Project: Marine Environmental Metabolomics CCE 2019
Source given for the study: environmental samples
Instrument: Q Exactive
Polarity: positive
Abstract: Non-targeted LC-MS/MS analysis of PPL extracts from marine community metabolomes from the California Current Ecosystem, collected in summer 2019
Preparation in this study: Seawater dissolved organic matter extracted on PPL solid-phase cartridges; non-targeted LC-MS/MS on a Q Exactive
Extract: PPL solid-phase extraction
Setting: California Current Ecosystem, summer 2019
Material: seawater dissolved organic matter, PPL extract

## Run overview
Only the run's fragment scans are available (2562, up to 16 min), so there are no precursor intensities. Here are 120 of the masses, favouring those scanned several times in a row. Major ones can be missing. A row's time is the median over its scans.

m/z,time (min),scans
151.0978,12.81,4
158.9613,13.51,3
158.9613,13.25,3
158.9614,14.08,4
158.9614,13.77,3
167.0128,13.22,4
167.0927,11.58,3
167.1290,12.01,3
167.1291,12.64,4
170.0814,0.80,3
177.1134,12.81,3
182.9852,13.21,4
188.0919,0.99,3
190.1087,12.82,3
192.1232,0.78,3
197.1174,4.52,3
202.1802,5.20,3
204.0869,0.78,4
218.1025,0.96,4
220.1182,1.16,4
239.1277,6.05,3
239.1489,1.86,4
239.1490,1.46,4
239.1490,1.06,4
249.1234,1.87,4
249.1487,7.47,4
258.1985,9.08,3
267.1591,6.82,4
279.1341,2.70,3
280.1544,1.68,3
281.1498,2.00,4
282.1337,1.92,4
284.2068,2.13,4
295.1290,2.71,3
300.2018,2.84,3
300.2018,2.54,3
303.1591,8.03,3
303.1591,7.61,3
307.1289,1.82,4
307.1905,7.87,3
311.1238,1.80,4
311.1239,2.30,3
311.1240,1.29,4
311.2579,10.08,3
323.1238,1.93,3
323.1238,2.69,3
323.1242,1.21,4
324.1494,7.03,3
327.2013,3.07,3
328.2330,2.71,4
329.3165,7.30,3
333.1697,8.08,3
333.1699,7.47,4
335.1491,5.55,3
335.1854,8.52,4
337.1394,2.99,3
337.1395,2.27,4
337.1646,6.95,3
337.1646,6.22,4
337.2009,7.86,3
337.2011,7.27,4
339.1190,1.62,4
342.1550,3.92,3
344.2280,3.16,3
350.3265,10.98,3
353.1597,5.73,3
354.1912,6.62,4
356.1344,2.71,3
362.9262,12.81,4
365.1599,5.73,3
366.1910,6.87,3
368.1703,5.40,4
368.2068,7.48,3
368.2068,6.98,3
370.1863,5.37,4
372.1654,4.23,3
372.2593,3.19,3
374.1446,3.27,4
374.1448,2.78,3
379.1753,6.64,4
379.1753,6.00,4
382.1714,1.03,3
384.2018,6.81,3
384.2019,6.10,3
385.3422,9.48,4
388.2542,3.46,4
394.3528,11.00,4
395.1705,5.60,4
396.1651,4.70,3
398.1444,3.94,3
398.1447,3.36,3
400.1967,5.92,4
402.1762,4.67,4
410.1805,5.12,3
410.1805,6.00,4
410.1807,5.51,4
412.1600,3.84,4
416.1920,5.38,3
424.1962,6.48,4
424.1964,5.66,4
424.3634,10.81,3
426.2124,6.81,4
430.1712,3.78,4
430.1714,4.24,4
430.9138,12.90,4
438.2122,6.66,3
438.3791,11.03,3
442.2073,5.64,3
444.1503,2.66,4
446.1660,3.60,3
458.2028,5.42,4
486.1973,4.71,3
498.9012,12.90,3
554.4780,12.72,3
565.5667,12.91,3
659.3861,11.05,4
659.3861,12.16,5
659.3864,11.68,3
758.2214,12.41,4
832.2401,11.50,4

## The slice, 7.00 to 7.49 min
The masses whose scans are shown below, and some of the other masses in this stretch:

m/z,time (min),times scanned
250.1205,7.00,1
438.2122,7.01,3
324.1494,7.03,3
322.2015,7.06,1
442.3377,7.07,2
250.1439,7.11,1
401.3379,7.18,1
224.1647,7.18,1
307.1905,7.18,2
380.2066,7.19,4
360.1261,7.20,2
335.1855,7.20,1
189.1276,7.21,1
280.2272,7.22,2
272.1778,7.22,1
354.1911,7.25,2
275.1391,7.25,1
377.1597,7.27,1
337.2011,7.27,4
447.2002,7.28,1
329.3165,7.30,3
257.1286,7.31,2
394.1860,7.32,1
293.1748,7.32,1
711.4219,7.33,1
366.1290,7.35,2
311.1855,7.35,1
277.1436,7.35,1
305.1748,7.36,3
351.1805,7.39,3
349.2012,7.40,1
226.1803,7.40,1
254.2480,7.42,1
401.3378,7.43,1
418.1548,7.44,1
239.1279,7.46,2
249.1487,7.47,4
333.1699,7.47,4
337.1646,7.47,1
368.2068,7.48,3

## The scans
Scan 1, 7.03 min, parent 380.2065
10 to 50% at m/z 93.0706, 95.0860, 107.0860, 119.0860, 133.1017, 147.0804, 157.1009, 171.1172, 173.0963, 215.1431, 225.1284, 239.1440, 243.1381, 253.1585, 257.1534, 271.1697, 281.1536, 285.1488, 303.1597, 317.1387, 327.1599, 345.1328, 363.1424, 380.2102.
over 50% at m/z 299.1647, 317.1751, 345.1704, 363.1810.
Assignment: C20H30NO6+; most likely C20H26O6 as [M+NH4]+. No structure assigned.
Peaks:
m/z 93.0706 C7H9+
m/z 95.0860 C7H11+
m/z 107.0860 C8H11+
m/z 119.0860 C9H11+
m/z 147.0804 C10H11O+
m/z 157.1009 C12H13+
m/z 171.1172 C13H15+
m/z 173.0963 C12H13O+
m/z 215.1431 C15H19O+
m/z 239.1440 C17H19O+
m/z 243.1381 C16H19O2+
m/z 271.1697 C18H23O2+
m/z 285.1488 C18H21O3+
m/z 299.1647 C19H23O3+
m/z 303.1597 C18H23O4+
m/z 317.1387 C18H21O5+
m/z 317.1751 C19H25O4+
m/z 327.1599 C20H23O4+
m/z 345.1704 C20H25O5+
m/z 363.1810 C20H27O6+
m/z 380.2102 C20H30NO6+ (precursor)

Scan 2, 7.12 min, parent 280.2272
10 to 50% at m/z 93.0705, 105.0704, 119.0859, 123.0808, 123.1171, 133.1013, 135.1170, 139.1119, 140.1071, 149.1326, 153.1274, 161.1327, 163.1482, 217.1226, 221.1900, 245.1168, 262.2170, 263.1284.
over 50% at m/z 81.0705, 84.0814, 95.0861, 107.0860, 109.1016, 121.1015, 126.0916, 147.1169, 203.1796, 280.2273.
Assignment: Ion formula C17H30NO2+; adduct and structure open. Likely class: Prenol lipids.
Peaks:
m/z 81.0705 C6H9+
m/z 84.0814 C5H10N+
m/z 93.0705 C7H9+
m/z 95.0861 C7H11+
m/z 105.0704 C8H9+
m/z 107.0860 C8H11+
m/z 109.1016 C8H13+
m/z 119.0859 C9H11+
m/z 123.0808 C8H11O+
m/z 123.1171 C9H15+
m/z 126.0916 C7H12NO+
m/z 135.1170 C10H15+
m/z 139.1119 C9H15O+
m/z 140.1071 C8H14NO+
m/z 147.1169 C11H15+
m/z 149.1326 C11H17+
m/z 153.1274 C10H17O+
m/z 161.1327 C12H17+
m/z 163.1482 C12H19+
m/z 203.1796 C15H23+
m/z 221.1900 C15H25O+
m/z 262.2170 C17H28NO+
m/z 280.2273 C17H30NO2+ (precursor)

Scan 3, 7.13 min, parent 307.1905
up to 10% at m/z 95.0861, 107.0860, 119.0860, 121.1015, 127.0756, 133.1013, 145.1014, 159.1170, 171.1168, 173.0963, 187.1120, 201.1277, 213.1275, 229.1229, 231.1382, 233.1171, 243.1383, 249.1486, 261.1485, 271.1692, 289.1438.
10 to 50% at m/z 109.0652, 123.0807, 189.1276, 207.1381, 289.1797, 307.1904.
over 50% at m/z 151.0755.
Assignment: Ion formula C18H27O4+; adduct and structure open.
Peaks:
m/z 95.0861 C7H11+
m/z 107.0860 C8H11+
m/z 109.0652 C7H9O+
m/z 119.0860 C9H11+
m/z 123.0807 C8H11O+
m/z 127.0756 C7H11O2+
m/z 151.0755 C9H11O2+
m/z 159.1170 C12H15+
m/z 171.1168 C13H15+
m/z 173.0963 C12H13O+
m/z 187.1120 C13H15O+
m/z 189.1276 C13H17O+
m/z 201.1277 C14H17O+
m/z 207.1381 C13H19O2+
m/z 213.1275 C15H17O+
m/z 229.1229 C15H17O2+
m/z 231.1382 C15H19O2+
m/z 233.1171 C14H17O3+
m/z 243.1383 C16H19O2+
m/z 249.1486 C15H21O3+
m/z 261.1485 C16H21O3+
m/z 307.1904 C18H27O4+ (precursor)

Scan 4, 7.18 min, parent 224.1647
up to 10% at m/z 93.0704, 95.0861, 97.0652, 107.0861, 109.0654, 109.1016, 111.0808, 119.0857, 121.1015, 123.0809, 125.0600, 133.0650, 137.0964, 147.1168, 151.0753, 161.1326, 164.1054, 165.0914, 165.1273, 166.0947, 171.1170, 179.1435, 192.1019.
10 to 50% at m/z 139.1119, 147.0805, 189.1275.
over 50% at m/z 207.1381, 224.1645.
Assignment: Ion formula C13H22NO2+; adduct and structure open.
Peaks:
m/z 93.0704 C7H9+
m/z 95.0861 C7H11+
m/z 97.0652 C6H9O+
m/z 107.0861 C8H11+
m/z 109.0654 C7H9O+
m/z 109.1016 C8H13+
m/z 111.0808 C7H11O+
m/z 119.0857 C9H11+
m/z 123.0809 C8H11O+
m/z 125.0600 C7H9O2+
m/z 137.0964 C9H13O+
m/z 139.1119 C9H15O+
m/z 147.0805 C10H11O+
m/z 147.1168 C11H15+
m/z 151.0753 C9H11O2+
m/z 161.1326 C12H17+
m/z 165.0914 C10H13O2+
m/z 165.1273 C11H17O+
m/z 171.1170 C13H15+
m/z 179.1435 C12H19O+
m/z 189.1275 C13H17O+
m/z 207.1381 C13H19O2+
m/z 224.1645 C13H22NO2+ (precursor)

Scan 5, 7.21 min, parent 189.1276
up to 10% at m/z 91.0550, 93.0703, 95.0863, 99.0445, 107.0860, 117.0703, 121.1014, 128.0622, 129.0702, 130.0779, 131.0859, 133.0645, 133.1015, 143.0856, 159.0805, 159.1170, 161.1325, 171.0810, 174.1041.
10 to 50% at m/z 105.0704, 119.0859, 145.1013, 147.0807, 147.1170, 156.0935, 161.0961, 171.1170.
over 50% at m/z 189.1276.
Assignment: Ion formula C13H17O+; adduct and structure open.
Peaks:
m/z 91.0550 C7H7+
m/z 93.0703 C7H9+
m/z 105.0704 C8H9+
m/z 107.0860 C8H11+
m/z 117.0703 C9H9+
m/z 119.0859 C9H11+
m/z 131.0859 C10H11+
m/z 133.0645 C9H9O+
m/z 143.0856 C11H11+
m/z 147.0807 C10H11O+
m/z 147.1170 C11H15+
m/z 156.0935 C12H12+•
m/z 159.0805 C11H11O+
m/z 159.1170 C12H15+
m/z 161.0961 C11H13O+
m/z 161.1325 C12H17+
m/z 171.1170 C13H15+
m/z 174.1041 C12H14O+•
m/z 189.1276 C13H17O+ (precursor)

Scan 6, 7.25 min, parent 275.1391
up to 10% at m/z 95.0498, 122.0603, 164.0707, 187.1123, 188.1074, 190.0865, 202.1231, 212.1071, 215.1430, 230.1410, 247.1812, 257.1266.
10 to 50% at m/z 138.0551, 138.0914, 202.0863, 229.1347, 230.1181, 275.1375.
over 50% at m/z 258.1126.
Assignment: C15H19N2O3+; most likely C15H18N2O3 as [M+H]+. No structure assigned.
Peaks:
m/z 122.0603 C7H8NO+
m/z 138.0551 C7H8NO2+
m/z 138.0914 C8H12NO+
m/z 164.0707 C9H10NO2+
m/z 202.0863 C12H12NO2+
m/z 202.1231 C13H16NO+
m/z 229.1347 C14H17N2O+
m/z 230.1181 C14H16NO2+
m/z 258.1126 C15H16NO3+
m/z 275.1375 C15H19N2O3+ (precursor)

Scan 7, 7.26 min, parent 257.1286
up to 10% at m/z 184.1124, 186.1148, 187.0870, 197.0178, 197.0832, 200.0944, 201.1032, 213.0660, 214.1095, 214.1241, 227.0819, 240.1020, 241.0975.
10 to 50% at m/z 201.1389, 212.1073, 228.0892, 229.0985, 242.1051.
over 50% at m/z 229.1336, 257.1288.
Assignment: Ion formula C15H17N2O2+; adduct and structure open.
Peaks:
m/z 184.1124 C13H14N+
m/z 187.0870 C11H11N2O+
m/z 201.1032 C12H13N2O+
m/z 201.1389 C13H17N2+
m/z 212.1073 C14H14NO+
m/z 213.0660 C12H9N2O2+
m/z 214.1241 C14H16NO+
m/z 227.0819 C13H11N2O2+
m/z 228.0892 C13H12N2O2+•
m/z 229.0985 C13H13N2O2+
m/z 229.1336 C14H17N2O+
m/z 240.1020 C15H14NO2+
m/z 241.0975 C14H13N2O2+
m/z 242.1051 C14H14N2O2+•
m/z 257.1288 C15H17N2O2+ (precursor)

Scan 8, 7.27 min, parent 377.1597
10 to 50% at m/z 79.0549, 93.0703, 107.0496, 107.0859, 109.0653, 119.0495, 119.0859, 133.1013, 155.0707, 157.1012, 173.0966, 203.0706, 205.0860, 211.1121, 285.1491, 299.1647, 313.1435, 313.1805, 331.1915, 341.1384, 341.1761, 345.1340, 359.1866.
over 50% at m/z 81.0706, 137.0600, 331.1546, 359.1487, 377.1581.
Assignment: Losses from the precursor: CH4O to 345.1340, CH2O2 to 331.1546. Low-mass fragments fit 157.1012 C12H13+, 155.0707 C8H11O3+, 119.0859 C9H11+, 109.0653 C7H9O+, 107.0859 C8H11+, 107.0496 C7H7O+, 93.0703 C7H9+, 81.0706 C6H9+, 79.0549 C6H7+.

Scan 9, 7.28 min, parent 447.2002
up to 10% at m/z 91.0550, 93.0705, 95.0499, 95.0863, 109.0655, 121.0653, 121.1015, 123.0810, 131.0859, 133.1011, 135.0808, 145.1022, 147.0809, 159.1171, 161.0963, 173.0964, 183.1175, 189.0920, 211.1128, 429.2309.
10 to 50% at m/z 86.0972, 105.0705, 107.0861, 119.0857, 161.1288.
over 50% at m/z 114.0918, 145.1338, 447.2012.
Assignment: Ranked ion formulas (unconfirmed): C23H28N4NaO4+ 0.09. Low-mass fragments fit 161.1288 C7H17N2O2+, 159.1171 C12H15+, 145.1338 C7H17N2O+, 135.0808 C9H11O+, 131.0859 C10H11+, 123.0810 C8H11O+, 121.0653 C8H9O+, 119.0857 C9H11+, 114.0918 C6H12NO+, 109.0655 C7H9O+, 107.0861 C8H11+, 105.0705 C8H9+, 95.0863 C7H11+, 95.0499 C6H7O+, 93.0705 C7H9+, 91.0550 C7H7+, 86.0972 C5H12N+. Commonly read as 86.0972 (leucine or isoleucine immonium), though other structures fit.

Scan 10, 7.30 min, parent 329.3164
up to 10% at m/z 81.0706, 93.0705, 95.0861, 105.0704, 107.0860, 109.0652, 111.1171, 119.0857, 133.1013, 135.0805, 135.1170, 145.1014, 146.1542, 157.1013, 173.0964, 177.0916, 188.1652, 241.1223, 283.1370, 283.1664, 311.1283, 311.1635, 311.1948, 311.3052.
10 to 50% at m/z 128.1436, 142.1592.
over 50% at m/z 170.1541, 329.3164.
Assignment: C19H41N2O2+; most likely C19H40N2O2 as [M+H]+. No structure assigned.
Peaks:
m/z 81.0706 C6H9+
m/z 93.0705 C7H9+
m/z 107.0860 C8H11+
m/z 111.1171 C8H15+
m/z 119.0857 C9H11+
m/z 128.1436 C8H18N+
m/z 135.1170 C10H15+
m/z 142.1592 C9H20N+
m/z 146.1542 C8H20NO+
m/z 170.1541 C10H20NO+
m/z 188.1652 C10H22NO2+
m/z 329.3164 C19H41N2O2+ (precursor)

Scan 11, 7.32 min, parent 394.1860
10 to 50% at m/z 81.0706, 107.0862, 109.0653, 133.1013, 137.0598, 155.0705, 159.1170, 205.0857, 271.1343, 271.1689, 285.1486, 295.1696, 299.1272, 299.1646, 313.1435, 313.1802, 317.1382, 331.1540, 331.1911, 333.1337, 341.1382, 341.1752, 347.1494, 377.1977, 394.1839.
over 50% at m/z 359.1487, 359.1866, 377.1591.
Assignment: C20H28NO7+; most likely C20H24O7 as [M+NH4]+. No structure assigned.

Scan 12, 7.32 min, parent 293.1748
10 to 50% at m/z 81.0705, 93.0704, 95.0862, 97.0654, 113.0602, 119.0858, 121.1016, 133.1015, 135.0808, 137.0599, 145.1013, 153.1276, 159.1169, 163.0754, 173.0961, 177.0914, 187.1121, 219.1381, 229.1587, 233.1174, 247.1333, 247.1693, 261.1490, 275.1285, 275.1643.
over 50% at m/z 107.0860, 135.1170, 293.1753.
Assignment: Ion formula C17H25O4+; adduct and structure open.
Peaks:
m/z 81.0705 C6H9+
m/z 93.0704 C7H9+
m/z 95.0862 C7H11+
m/z 97.0654 C6H9O+
m/z 107.0860 C8H11+
m/z 113.0602 C6H9O2+
m/z 119.0858 C9H11+
m/z 135.0808 C9H11O+
m/z 135.1170 C10H15+
m/z 137.0599 C8H9O2+
m/z 153.1276 C10H17O+
m/z 159.1169 C12H15+
m/z 163.0754 C10H11O2+
m/z 173.0961 C12H13O+
m/z 177.0914 C11H13O2+
m/z 187.1121 C13H15O+
m/z 219.1381 C14H19O2+
m/z 229.1587 C16H21O+
m/z 233.1174 C14H17O3+
m/z 247.1333 C15H19O3+
m/z 247.1693 C16H23O2+
m/z 261.1490 C16H21O3+
m/z 275.1643 C17H23O3+
m/z 293.1753 C17H25O4+ (precursor)

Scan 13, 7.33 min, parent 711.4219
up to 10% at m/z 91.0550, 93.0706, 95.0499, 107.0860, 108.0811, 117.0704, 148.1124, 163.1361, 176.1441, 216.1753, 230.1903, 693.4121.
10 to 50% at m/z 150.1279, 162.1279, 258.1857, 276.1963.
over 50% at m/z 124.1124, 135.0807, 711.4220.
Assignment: Ranked ion formulas (unconfirmed): C40H59N2O9+ 0.55. The first would be C40H58N2O9 as [M+H]+. Under C40H59N2O9+: fragment formulas: 693.4121 C40H57N2O8+, 276.1963 C17H26NO2+, 258.1857 C17H24NO+, 230.1903 C16H24N+, 216.1753 C15H22N+, 176.1441 C12H18N+, 162.1279 C11H16N+, 150.1279 C10H16N+, 148.1124 C10H14N+, 135.0807 C9H11O+, 124.1124 C8H14N+, 107.0860 C8H11+, 95.0499 C6H7O+, 91.0550 C7H7+.

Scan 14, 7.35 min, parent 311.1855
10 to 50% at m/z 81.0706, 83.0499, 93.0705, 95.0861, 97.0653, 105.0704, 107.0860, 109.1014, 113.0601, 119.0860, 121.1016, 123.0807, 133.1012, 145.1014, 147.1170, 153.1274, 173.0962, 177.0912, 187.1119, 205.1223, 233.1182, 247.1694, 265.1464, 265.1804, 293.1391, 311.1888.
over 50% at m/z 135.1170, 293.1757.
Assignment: Ion formula C17H27O5+; adduct and structure open.
Peaks:
m/z 81.0706 C6H9+
m/z 83.0499 C5H7O+
m/z 93.0705 C7H9+
m/z 95.0861 C7H11+
m/z 97.0653 C6H9O+
m/z 105.0704 C8H9+
m/z 107.0860 C8H11+
m/z 109.1014 C8H13+
m/z 113.0601 C6H9O2+
m/z 119.0860 C9H11+
m/z 123.0807 C8H11O+
m/z 135.1170 C10H15+
m/z 147.1170 C11H15+
m/z 153.1274 C10H17O+
m/z 177.0912 C11H13O2+
m/z 205.1223 C13H17O2+
m/z 233.1182 C14H17O3+
m/z 247.1694 C16H23O2+
m/z 265.1804 C16H25O3+
m/z 293.1757 C17H25O4+
m/z 311.1888 C17H27O5+ (precursor)

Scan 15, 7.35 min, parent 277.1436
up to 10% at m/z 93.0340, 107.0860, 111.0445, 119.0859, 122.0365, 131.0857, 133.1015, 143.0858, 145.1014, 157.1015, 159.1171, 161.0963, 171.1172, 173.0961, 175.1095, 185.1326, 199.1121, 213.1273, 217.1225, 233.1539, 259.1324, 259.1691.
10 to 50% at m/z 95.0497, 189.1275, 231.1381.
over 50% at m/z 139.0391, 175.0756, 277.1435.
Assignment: Ion formula C16H21O4+; adduct and structure open.
Peaks:
m/z 95.0497 C6H7O+
m/z 107.0860 C8H11+
m/z 111.0445 C6H7O2+
m/z 119.0859 C9H11+
m/z 139.0391 C7H7O3+
m/z 157.1015 C12H13+
m/z 171.1172 C13H15+
m/z 175.0756 C11H11O2+
m/z 185.1326 C14H17+
m/z 189.1275 C13H17O+
m/z 213.1273 C15H17O+
m/z 217.1225 C14H17O2+
m/z 231.1381 C15H19O2+
m/z 233.1539 C15H21O2+
m/z 277.1435 C16H21O4+ (precursor)

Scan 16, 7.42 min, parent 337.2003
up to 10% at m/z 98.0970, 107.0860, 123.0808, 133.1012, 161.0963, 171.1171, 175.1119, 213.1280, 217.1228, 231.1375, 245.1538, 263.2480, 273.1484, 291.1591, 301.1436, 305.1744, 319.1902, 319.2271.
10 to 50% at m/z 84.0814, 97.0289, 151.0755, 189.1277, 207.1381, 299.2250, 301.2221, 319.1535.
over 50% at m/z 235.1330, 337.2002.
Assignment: Low-mass fragments fit 171.1171 C13H15+, 123.0808 C8H11O+, 107.0860 C8H11+, 98.0970 C6H12N+, 97.0289 C5H5O2+, 84.0814 C5H10N+. Commonly read as 84.0814 (lysine or pipecolate immonium), though other structures fit.

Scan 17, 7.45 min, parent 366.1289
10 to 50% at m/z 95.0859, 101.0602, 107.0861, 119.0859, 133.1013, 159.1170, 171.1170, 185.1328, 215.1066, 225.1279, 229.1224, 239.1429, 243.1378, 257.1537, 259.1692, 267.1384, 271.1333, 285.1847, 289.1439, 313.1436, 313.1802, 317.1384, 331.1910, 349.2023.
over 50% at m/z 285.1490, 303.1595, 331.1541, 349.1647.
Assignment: Low-mass fragments fit 171.1170 C13H15+, 159.1170 C12H15+, 119.0859 C9H11+, 107.0861 C8H11+, 101.0602 C5H9O2+, 95.0859 C7H11+.

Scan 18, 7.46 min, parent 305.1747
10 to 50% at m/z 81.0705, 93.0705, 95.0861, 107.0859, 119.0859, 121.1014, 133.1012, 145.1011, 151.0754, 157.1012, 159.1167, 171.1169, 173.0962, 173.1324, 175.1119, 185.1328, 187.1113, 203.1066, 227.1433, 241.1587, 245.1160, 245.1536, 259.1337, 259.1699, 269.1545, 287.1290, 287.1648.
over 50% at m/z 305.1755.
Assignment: Ion formula C18H25O4+; adduct and structure open.
Peaks:
m/z 81.0705 C6H9+
m/z 93.0705 C7H9+
m/z 95.0861 C7H11+
m/z 107.0859 C8H11+
m/z 119.0859 C9H11+
m/z 151.0754 C9H11O2+
m/z 157.1012 C12H13+
m/z 159.1167 C12H15+
m/z 171.1169 C13H15+
m/z 173.0962 C12H13O+
m/z 173.1324 C13H17+
m/z 175.1119 C12H15O+
m/z 185.1328 C14H17+
m/z 203.1066 C13H15O2+
m/z 227.1433 C16H19O+
m/z 241.1587 C17H21O+
m/z 245.1536 C16H21O2+
m/z 259.1337 C16H19O3+
m/z 259.1699 C17H23O2+
m/z 269.1545 C18H21O2+
m/z 287.1648 C18H23O3+
m/z 305.1755 C18H25O4+ (precursor)

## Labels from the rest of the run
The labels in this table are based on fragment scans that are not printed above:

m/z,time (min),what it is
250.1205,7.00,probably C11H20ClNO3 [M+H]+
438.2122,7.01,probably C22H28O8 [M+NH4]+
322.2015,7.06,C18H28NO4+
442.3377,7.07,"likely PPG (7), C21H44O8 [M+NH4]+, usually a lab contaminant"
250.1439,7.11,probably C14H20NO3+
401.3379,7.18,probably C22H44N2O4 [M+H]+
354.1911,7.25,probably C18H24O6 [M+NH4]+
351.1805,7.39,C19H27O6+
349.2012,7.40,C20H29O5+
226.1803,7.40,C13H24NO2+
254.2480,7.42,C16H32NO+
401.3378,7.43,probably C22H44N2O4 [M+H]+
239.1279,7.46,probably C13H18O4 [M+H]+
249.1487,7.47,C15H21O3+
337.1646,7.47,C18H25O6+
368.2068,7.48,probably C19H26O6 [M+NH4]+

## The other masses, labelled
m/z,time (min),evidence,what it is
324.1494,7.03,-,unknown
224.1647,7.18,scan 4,C13H22NO2+
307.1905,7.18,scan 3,C18H27O4+
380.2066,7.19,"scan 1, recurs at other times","probably C20H26O6 [M+NH4]+ (perhaps background, or a peak's tail)"
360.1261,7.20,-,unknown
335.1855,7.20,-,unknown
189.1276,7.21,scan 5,C13H17O+
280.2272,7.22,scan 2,C17H30NO2+
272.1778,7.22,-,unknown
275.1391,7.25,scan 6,probably C15H18N2O3 [M+H]+
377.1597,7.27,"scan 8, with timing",probably [M+H]+ of the molecule that gives 394.1860 (C20H24O7)
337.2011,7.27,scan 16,unknown
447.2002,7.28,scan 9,unknown
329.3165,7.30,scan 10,probably C19H40N2O2 [M+H]+
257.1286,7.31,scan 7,C15H17N2O2+
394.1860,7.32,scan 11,probably C20H24O7 [M+NH4]+
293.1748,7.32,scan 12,C17H25O4+
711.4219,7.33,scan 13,unknown
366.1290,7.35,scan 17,unknown
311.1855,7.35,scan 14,C17H27O5+
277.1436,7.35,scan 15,C16H21O4+
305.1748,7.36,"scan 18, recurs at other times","C18H25O4+ (perhaps background, or a peak's tail)"
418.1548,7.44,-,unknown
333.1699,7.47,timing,probably [M+H-H2O]+ of the molecule that gives 368.2068 (C19H26O6)

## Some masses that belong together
- At 7.32 min, 2 masses probably come from one molecule, C20H24O7: 394.1860 [M+NH4]+ and 377.1597 [M+H]+.
- At 7.48 min, 2 masses probably come from one molecule, C19H26O6: 368.2068 [M+NH4]+ and 333.1699 [M+H-H2O]+.